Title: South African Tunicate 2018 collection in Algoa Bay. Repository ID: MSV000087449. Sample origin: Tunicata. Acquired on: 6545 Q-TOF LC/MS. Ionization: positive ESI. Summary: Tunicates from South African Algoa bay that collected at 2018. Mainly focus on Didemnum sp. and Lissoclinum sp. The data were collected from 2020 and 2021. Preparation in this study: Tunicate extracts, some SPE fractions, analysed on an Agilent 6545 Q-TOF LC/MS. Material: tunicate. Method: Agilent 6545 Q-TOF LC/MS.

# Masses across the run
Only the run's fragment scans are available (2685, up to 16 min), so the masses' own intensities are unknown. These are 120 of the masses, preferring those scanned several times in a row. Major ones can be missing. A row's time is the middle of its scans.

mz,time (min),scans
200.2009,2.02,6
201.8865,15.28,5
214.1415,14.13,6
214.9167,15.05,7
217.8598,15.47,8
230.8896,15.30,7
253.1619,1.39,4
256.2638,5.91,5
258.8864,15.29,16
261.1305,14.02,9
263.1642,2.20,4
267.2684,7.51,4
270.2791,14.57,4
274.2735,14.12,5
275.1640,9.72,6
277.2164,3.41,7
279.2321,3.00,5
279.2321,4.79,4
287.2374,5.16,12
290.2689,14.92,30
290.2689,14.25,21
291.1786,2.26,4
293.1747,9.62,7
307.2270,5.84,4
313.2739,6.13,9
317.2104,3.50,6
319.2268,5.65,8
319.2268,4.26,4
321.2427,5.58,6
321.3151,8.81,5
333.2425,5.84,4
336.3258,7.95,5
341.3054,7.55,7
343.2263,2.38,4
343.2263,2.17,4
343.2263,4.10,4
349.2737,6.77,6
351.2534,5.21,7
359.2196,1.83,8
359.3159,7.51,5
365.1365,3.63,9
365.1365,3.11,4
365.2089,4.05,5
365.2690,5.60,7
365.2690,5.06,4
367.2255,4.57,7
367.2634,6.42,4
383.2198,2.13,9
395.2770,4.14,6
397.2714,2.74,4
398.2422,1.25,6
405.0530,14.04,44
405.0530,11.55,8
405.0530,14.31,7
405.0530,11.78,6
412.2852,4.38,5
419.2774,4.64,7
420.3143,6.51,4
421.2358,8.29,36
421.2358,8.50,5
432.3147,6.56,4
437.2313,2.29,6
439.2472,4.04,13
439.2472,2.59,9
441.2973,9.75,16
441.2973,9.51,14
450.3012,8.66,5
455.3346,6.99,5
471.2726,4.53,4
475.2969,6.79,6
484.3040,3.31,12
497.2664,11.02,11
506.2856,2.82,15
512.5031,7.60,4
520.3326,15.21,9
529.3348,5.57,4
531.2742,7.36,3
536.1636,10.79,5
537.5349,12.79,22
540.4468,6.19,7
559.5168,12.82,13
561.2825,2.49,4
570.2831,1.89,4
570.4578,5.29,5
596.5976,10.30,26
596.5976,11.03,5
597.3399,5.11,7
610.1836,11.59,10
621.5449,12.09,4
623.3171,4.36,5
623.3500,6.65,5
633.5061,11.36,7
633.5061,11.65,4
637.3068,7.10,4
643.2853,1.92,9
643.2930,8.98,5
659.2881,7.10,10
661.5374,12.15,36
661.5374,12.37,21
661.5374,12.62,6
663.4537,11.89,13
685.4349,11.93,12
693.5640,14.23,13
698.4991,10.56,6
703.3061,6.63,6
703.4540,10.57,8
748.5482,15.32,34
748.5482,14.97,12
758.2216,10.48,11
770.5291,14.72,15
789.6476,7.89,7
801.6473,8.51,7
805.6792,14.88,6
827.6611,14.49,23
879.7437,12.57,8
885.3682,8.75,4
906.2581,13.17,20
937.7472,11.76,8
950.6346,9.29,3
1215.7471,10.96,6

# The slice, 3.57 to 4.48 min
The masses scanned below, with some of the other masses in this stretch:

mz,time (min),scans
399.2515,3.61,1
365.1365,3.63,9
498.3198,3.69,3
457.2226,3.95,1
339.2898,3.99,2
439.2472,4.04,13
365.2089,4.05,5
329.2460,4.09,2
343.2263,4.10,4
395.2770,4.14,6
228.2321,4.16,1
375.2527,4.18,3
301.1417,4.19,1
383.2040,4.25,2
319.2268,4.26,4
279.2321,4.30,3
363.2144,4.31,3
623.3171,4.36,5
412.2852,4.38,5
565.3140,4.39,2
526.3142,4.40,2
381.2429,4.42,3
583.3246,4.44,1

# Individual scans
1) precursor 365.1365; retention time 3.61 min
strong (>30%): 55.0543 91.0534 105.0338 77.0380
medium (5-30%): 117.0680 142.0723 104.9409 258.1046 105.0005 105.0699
Best ion formula, uncertain: C20H22NaO5+. A better scan would help confirm this. (p = 0.74).
Peak assignments: 258.1046 C19H14O+•; 105.0699 C8H9+; 105.0338 C7H5O+; 91.0534 C7H7+; 77.0380 C6H5+; 55.0543 C4H7+

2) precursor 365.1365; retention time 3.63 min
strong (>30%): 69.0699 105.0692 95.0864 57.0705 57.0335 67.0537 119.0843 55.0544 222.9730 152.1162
Best ion formula, uncertain: C20H22NaO5+. A better scan would help confirm this. (p = 0.77).
Peak assignments: 105.0692 C8H9+; 95.0864 C7H11+; 69.0699 C5H9+; 67.0537 C5H7+; 57.0705 C4H9+; 57.0335 C3H5O+; 55.0544 C4H7+

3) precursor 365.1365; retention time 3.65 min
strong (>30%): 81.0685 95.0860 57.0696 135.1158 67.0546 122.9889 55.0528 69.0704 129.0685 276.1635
Best ion formula, uncertain: C20H22NaO5+. A better scan would help confirm this.

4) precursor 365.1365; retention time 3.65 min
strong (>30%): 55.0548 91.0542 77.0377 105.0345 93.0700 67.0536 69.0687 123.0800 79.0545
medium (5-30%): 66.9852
Best ion formula, uncertain: C20H22NaO5+. A better scan would help confirm this. (p = 0.75).
Peak assignments: 123.0800 C8H11O+; 93.0700 C7H9+; 91.0542 C7H7+; 79.0545 C6H7+; 77.0377 C6H5+; 67.0536 C5H7+; 55.0548 C4H7+

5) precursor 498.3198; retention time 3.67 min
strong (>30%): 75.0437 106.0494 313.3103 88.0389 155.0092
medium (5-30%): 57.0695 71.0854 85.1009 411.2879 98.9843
A weak lead: LPS O-17:0, C23H48NO8P, [M+H]+. (p = 0.82).
Peak assignments: 411.2879 C20H44O6P+ loss of C3H5NO2; 313.3103 C20H41O2+; 106.0494 C3H8NO3+; 98.9843 H4O4P+; 88.0389 C3H6NO2+; 85.1009 C6H13+; 75.0437 C3H7O2+; 71.0854 C5H11+; 57.0695 C4H9+

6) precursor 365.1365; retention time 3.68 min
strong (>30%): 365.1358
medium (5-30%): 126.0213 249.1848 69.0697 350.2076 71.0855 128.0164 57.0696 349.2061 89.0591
Low-mass fragments fit 89.0591 C4H9O2+, 71.0855 C5H11+, 69.0697 C5H9+, 57.0696 C4H9+. Possible markers: 89.0591 (polyethylene glycol unit). Formula: undetermined. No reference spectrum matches.

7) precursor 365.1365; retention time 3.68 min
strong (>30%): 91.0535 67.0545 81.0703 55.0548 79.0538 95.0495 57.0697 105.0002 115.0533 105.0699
Best ion formula, uncertain: C20H22NaO5+. A better scan would help confirm this. (p = 0.73).
Peak assignments: 115.0533 C9H7+; 105.0699 C8H9+; 95.0495 C6H7O+; 91.0535 C7H7+; 81.0703 C6H9+; 79.0538 C6H7+; 67.0545 C5H7+; 57.0697 C4H9+; 55.0548 C4H7+

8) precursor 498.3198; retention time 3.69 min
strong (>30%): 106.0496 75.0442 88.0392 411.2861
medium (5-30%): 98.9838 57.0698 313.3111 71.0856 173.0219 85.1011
A weak lead: LPS O-17:0, C23H48NO8P, [M+H]+. (p = 0.81).
Peak assignments: 411.2861 C20H44O6P+ loss of C3H5NO2; 313.3111 C20H41O2+; 106.0496 C3H8NO3+; 98.9838 H4O4P+; 88.0392 C3H6NO2+; 85.1011 C6H13+; 75.0442 C3H7O2+; 71.0856 C5H11+; 57.0698 C4H9+

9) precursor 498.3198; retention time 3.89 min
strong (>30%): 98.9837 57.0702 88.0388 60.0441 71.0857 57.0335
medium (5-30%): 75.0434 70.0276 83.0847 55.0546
A weak lead: LPS O-17:0, C23H48NO8P, [M+H]+. (p = 0.87).
Peak assignments: 98.9837 H4O4P+; 88.0388 C3H6NO2+; 83.0847 C6H11+; 75.0434 C3H7O2+; 71.0857 C5H11+; 60.0441 C2H6NO+; 57.0702 C4H9+; 57.0335 C3H5O+; 55.0546 C4H7+

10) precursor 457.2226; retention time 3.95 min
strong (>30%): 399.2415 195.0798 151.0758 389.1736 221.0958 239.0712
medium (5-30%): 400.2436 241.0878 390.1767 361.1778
Formula: undetermined. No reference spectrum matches.

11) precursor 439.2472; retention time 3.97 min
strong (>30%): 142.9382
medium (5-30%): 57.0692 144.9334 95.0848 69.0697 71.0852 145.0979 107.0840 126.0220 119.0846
Low-mass fragments fit 119.0846 C9H11+, 95.0848 C7H11+, 71.0852 C5H11+, 69.0697 C5H9+, 57.0692 C4H9+. Formula: undetermined. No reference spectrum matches.

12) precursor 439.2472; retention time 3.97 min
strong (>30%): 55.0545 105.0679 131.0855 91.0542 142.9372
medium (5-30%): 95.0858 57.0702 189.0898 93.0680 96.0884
Low-mass fragments fit 131.0855 C10H11+, 95.0858 C7H11+, 91.0542 C7H7+, 57.0702 C4H9+, 55.0545 C4H7+. Possible markers: 91.0542 (benzyl or tropylium). Formula: undetermined. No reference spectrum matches.

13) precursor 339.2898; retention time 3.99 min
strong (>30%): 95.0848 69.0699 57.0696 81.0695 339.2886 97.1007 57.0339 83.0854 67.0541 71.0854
The ion is C21H39O3+. (p = 1.00).
Peak assignments: 339.2886 precursor; 97.1007 C7H13+; 95.0848 C7H11+; 83.0854 C6H11+; 81.0695 C6H9+; 71.0854 C5H11+; 69.0699 C5H9+; 67.0541 C5H7+; 57.0696 C4H9+; 57.0339 C3H5O+

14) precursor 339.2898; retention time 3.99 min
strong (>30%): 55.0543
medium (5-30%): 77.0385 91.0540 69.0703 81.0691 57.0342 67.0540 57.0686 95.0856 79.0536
C21H39O3+; most likely C21H38O3 as [M+H]+. No structure assigned. (p = 0.75).
Possible structures for C21H38O3 [M+H]+ (probability): Glycidyl oleate, CCCCCCCCC=CCCCCCCCC(=O)OCC1CO1, p=29%; other, p=71%
Peak assignments: 95.0856 C7H11+; 91.0540 C7H7+; 81.0691 C6H9+; 79.0536 C6H7+; 77.0385 C6H5+; 69.0703 C5H9+; 67.0540 C5H7+; 57.0342 C3H5O+; 55.0543 C4H7+

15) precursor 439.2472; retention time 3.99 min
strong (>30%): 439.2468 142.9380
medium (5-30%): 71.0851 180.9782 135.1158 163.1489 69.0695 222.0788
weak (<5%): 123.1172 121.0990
Low-mass fragments fit 163.1489 C12H19+, 135.1158 C10H15+, 123.1172 C9H15+, 71.0851 C5H11+, 69.0695 C5H9+. Formula: undetermined. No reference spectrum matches.

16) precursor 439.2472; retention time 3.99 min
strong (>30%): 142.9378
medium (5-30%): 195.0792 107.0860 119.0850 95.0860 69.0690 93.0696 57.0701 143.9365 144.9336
Low-mass fragments fit 119.0850 C9H11+, 107.0860 C8H11+, 95.0860 C7H11+, 93.0696 C7H9+, 69.0690 C5H9+, 57.0701 C4H9+. Formula: undetermined. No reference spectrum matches.

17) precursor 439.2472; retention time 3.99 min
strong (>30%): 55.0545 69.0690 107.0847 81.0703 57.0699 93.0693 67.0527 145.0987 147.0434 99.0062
Best ion formula, uncertain: C27H35O5+. (p = 0.57).
Peak assignments: 147.0434 C9H7O2+; 107.0847 C8H11+; 93.0693 C7H9+; 81.0703 C6H9+; 69.0690 C5H9+; 57.0699 C4H9+; 55.0545 C4H7+

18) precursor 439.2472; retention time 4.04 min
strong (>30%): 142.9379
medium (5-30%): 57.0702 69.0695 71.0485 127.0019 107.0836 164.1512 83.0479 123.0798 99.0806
Low-mass fragments fit 127.0019 C5H3O4+, 99.0806 C6H11O+, 69.0695 C5H9+, 57.0702 C4H9+. Formula: undetermined. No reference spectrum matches.

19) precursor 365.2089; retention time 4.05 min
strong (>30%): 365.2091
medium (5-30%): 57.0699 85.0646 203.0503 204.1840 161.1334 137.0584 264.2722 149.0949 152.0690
Low-mass fragments fit 57.0699 C4H9+. Formula: undetermined. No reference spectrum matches.

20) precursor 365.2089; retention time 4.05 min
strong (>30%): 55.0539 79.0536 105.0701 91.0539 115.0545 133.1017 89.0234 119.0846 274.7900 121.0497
The ion is C22H30NaO3+. This ion alone may not settle the call. (p = 0.96).
Peak assignments: 133.1017 C10H13+; 119.0846 C9H11+; 115.0545 C9H7+; 105.0701 C8H9+; 91.0539 C7H7+; 89.0234 C3H5O3+; 79.0536 C6H7+; 55.0539 C4H7+

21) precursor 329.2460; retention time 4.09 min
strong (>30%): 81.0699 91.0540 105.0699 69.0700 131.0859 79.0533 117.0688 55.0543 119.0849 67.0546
The ion is C22H33O2+. A better scan would help confirm this. (p = 0.96).
Peak assignments: 131.0859 C10H11+; 119.0849 C9H11+; 117.0688 C9H9+; 105.0699 C8H9+; 91.0540 C7H7+; 81.0699 C6H9+; 79.0533 C6H7+; 69.0700 C5H9+; 67.0546 C5H7+; 55.0543 C4H7+

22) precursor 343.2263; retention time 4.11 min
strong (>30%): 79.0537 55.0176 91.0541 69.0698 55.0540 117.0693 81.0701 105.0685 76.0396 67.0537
The ion is C22H31O3+. (p = 0.99).
Peak assignments: 117.0693 C9H9+; 91.0541 C7H7+; 81.0701 C6H9+; 79.0537 C6H7+; 69.0698 C5H9+; 67.0537 C5H7+; 55.0540 C4H7+; 55.0176 C3H3O+

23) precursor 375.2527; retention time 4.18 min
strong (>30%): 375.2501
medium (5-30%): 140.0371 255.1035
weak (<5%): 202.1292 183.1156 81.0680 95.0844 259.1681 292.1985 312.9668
Formula: undetermined. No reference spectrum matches.

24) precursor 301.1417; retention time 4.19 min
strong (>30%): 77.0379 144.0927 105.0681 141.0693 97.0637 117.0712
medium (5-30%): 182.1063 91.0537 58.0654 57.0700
Best ion formula, uncertain: C16H22NaO4+. (p = 0.78).
Peak assignments: 144.0927 C11H12+•; 141.0693 C11H9+; 91.0537 C7H7+; 77.0379 C6H5+; 57.0700 C4H9+

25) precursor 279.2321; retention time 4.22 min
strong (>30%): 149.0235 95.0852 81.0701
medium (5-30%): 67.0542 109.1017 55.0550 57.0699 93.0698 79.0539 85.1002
The ion is C18H31O2+. (p = 1.00).
Peak assignments: 109.1017 C8H13+; 95.0852 C7H11+; 93.0698 C7H9+; 85.1002 C6H13+; 81.0701 C6H9+; 79.0539 C6H7+; 67.0542 C5H7+; 57.0699 C4H9+; 55.0550 C4H7+

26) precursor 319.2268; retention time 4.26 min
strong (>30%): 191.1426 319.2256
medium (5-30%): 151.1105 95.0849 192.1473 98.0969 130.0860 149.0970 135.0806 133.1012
The ion is C20H31O3+. (p = 1.00).
Peak assignments: 319.2256 precursor; 191.1426 C13H19O+; 149.0970 C10H13O+; 135.0806 C9H11O+; 133.1012 C10H13+; 95.0849 C7H11+

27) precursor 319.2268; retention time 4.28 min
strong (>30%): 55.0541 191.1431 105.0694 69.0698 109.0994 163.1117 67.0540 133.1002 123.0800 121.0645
C20H31O3+; most likely C20H30O3 as [M+H]+. No structure assigned. (p = 0.83).
Peak assignments: 191.1431 C13H19O+; 163.1117 C11H15O+; 133.1002 C10H13+; 123.0800 C8H11O+; 121.0645 C8H9O+; 105.0694 C8H9+; 69.0698 C5H9+; 67.0540 C5H7+; 55.0541 C4H7+

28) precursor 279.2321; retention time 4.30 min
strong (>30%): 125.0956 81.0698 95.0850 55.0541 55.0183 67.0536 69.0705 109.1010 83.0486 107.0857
The ion is C18H31O2+. (p = 1.00).
Peak assignments: 125.0956 C8H13O+; 109.1010 C8H13+; 107.0857 C8H11+; 95.0850 C7H11+; 83.0486 C5H7O+; 81.0698 C6H9+; 69.0705 C5H9+; 67.0536 C5H7+; 55.0541 C4H7+; 55.0183 C3H3O+

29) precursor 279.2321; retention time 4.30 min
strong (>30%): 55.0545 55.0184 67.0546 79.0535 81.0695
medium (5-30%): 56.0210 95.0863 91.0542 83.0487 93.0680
The ion is C18H31O2+. (p = 1.00).
Peak assignments: 95.0863 C7H11+; 91.0542 C7H7+; 83.0487 C5H7O+; 81.0695 C6H9+; 79.0535 C6H7+; 67.0546 C5H7+; 55.0545 C4H7+; 55.0184 C3H3O+

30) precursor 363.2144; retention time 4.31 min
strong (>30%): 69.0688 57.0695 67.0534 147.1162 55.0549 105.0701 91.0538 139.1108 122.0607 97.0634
Low-mass fragments fit 147.1162 C11H15+, 122.0607 C7H8NO+, 105.0701 C8H9+, 91.0538 C7H7+, 67.0534 C5H7+, 57.0695 C4H9+, 55.0549 C4H7+. Possible markers: 91.0538 (benzyl or tropylium). Formula: undetermined. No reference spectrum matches.

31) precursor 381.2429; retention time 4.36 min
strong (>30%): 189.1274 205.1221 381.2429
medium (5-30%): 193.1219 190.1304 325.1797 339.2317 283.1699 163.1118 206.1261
Best ion formula, uncertain: C25H33O3+. (p = 0.66).
Peak assignments: 381.2429 precursor; 339.2317 C23H31O2+ loss of C2H2O; 325.1797 C21H25O3+ loss of C4H8; 283.1699 C19H23O2+ loss of C6H10O; 205.1221 C13H17O2+; 193.1219 C12H17O2+; 189.1274 C13H17O+; 163.1118 C11H15O+

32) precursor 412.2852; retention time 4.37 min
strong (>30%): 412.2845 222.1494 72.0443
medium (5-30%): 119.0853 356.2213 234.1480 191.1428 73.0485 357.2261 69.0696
Best ion formula, uncertain: C26H38NO3+. (p = 0.80).
Peak assignments: 412.2845 precursor; 356.2213 C22H30NO3+ loss of C4H8; 234.1480 C14H20NO2+; 222.1494 C13H20NO2+; 191.1428 C13H19O+; 119.0853 C9H11+; 72.0443 C3H6NO+; 69.0696 C5H9+

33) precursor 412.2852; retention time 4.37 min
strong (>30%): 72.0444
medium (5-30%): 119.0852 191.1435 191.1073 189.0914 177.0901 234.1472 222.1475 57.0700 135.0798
C26H38NO3+; most likely C26H37NO3 as [M+H]+. No structure assigned. (p = 0.98). Class: Benzene and substituted derivatives.
Peak assignments: 222.1475 C13H20NO2+; 191.1435 C13H19O+; 191.1073 C12H15O2+; 189.0914 C12H13O2+; 177.0901 C11H13O2+; 135.0798 C9H11O+; 119.0852 C9H11+; 72.0444 C3H6NO+; 57.0700 C4H9+

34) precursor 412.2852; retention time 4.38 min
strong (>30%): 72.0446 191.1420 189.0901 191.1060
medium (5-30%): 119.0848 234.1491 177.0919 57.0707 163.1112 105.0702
C26H38NO3+; most likely C26H37NO3 as [M+H]+. No structure assigned. (p = 0.98).
Peak assignments: 234.1491 C14H20NO2+; 191.1420 C13H19O+; 191.1060 C12H15O2+; 189.0901 C12H13O2+; 177.0919 C11H13O2+; 163.1112 C11H15O+; 119.0848 C9H11+; 105.0702 C8H9+; 72.0446 C3H6NO+; 57.0707 C4H9+

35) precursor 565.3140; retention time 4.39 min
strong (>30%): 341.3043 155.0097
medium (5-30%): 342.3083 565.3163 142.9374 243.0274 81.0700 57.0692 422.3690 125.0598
A weak lead: LPI 18:0, C27H53O12P, [M+H-2H2O]+. (p = 0.57).
Peak assignments: 565.3163 precursor; 341.3043 C21H41O3+; 155.0097 C3H8O5P+; 125.0598 C7H9O2+; 81.0700 C6H9+; 57.0692 C4H9+

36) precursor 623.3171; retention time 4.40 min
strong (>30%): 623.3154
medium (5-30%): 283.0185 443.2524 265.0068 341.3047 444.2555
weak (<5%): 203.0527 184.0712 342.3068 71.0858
A weak lead: LPI 18:0, C27H53O12P, [M+Na]+. (p = 0.57).
Peak assignments: 623.3154 precursor; 443.2524 C21H41NaO6P+; 341.3047 C21H41O3+; 283.0185 C6H13NaO9P+; 265.0068 C6H11NaO8P+; 203.0527 C6H12NaO6+; 71.0858 C5H11+

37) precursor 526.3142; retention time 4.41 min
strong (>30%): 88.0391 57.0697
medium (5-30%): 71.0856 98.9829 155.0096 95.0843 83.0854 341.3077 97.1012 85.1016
Best ion formula, uncertain: C24H49NO9P+. (p = 0.52).
Peak assignments: 155.0096 C3H8O5P+; 97.1012 C7H13+; 88.0391 C3H6NO2+; 85.1016 C6H13+; 83.0854 C6H11+; 71.0856 C5H11+; 57.0697 C4H9+

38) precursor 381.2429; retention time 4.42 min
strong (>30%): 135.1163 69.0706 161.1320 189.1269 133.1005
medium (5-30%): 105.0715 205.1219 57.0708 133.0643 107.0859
Best ion formula, uncertain: C25H33O3+. (p = 0.57).
Peak assignments: 205.1219 C13H17O2+; 189.1269 C13H17O+; 161.1320 C12H17+; 135.1163 C10H15+; 133.1005 C10H13+; 133.0643 C9H9O+; 107.0859 C8H11+; 69.0706 C5H9+; 57.0708 C4H9+

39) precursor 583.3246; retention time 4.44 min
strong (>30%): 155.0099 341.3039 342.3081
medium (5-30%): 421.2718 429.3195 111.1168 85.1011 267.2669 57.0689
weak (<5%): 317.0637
Appears at about the same time as scan 35, and together they fit one molecule, C27H53O12P, as [M+H-2H2O]+ there and [M+H-H2O]+ here. Probably LPI 18:0, C27H53O12P, as [M+H-H2O]+. (p = 0.81).
Peak assignments: 429.3195 C24H45O6+; 421.2718 C21H42O6P+; 341.3039 C21H41O3+; 267.2669 C18H35O+; 155.0099 C3H8O5P+; 111.1168 C8H15+; 85.1011 C6H13+; 57.0689 C4H9+

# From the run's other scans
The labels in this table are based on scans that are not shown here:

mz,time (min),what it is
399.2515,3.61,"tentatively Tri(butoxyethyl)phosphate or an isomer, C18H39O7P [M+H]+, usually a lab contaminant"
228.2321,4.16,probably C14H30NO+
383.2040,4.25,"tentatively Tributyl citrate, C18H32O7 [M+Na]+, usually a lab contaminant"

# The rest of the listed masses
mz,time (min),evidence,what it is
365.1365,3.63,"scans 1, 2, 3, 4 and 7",tentatively C20H22NaO5+
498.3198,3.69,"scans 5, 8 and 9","tentatively LPS O-17:0, C23H48NO8P [M+H]+"
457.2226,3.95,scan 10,no label
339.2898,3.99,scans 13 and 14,probably C21H38O3 [M+H]+
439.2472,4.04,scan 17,tentatively C27H35O5+
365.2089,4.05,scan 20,probably C22H30NaO3+
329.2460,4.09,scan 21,probably C22H33O2+
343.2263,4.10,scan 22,C22H31O3+
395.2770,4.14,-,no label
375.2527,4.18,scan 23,no label
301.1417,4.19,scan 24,tentatively C16H22NaO4+
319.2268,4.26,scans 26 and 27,probably C20H30O3 [M+H]+
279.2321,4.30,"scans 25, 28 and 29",C18H31O2+
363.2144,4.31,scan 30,no label
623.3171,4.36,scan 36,"tentatively LPI 18:0, C27H53O12P [M+Na]+"
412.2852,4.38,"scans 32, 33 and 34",probably C26H37NO3 [M+H]+
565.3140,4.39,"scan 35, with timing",probably [M+H-2H2O]+ of the molecule that gives 583.3246 (likely LPI 18:0)
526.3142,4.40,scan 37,tentatively C24H49NO9P+
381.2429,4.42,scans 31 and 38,tentatively C25H33O3+
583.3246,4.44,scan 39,"likely LPI 18:0, C27H53O12P [M+H-H2O]+"

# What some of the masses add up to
- At 4.44 min, 2 masses probably come from one molecule, likely LPI 18:0 (C27H53O12P): 583.3246 [M+H-H2O]+ and 565.3140 [M+H-2H2O]+.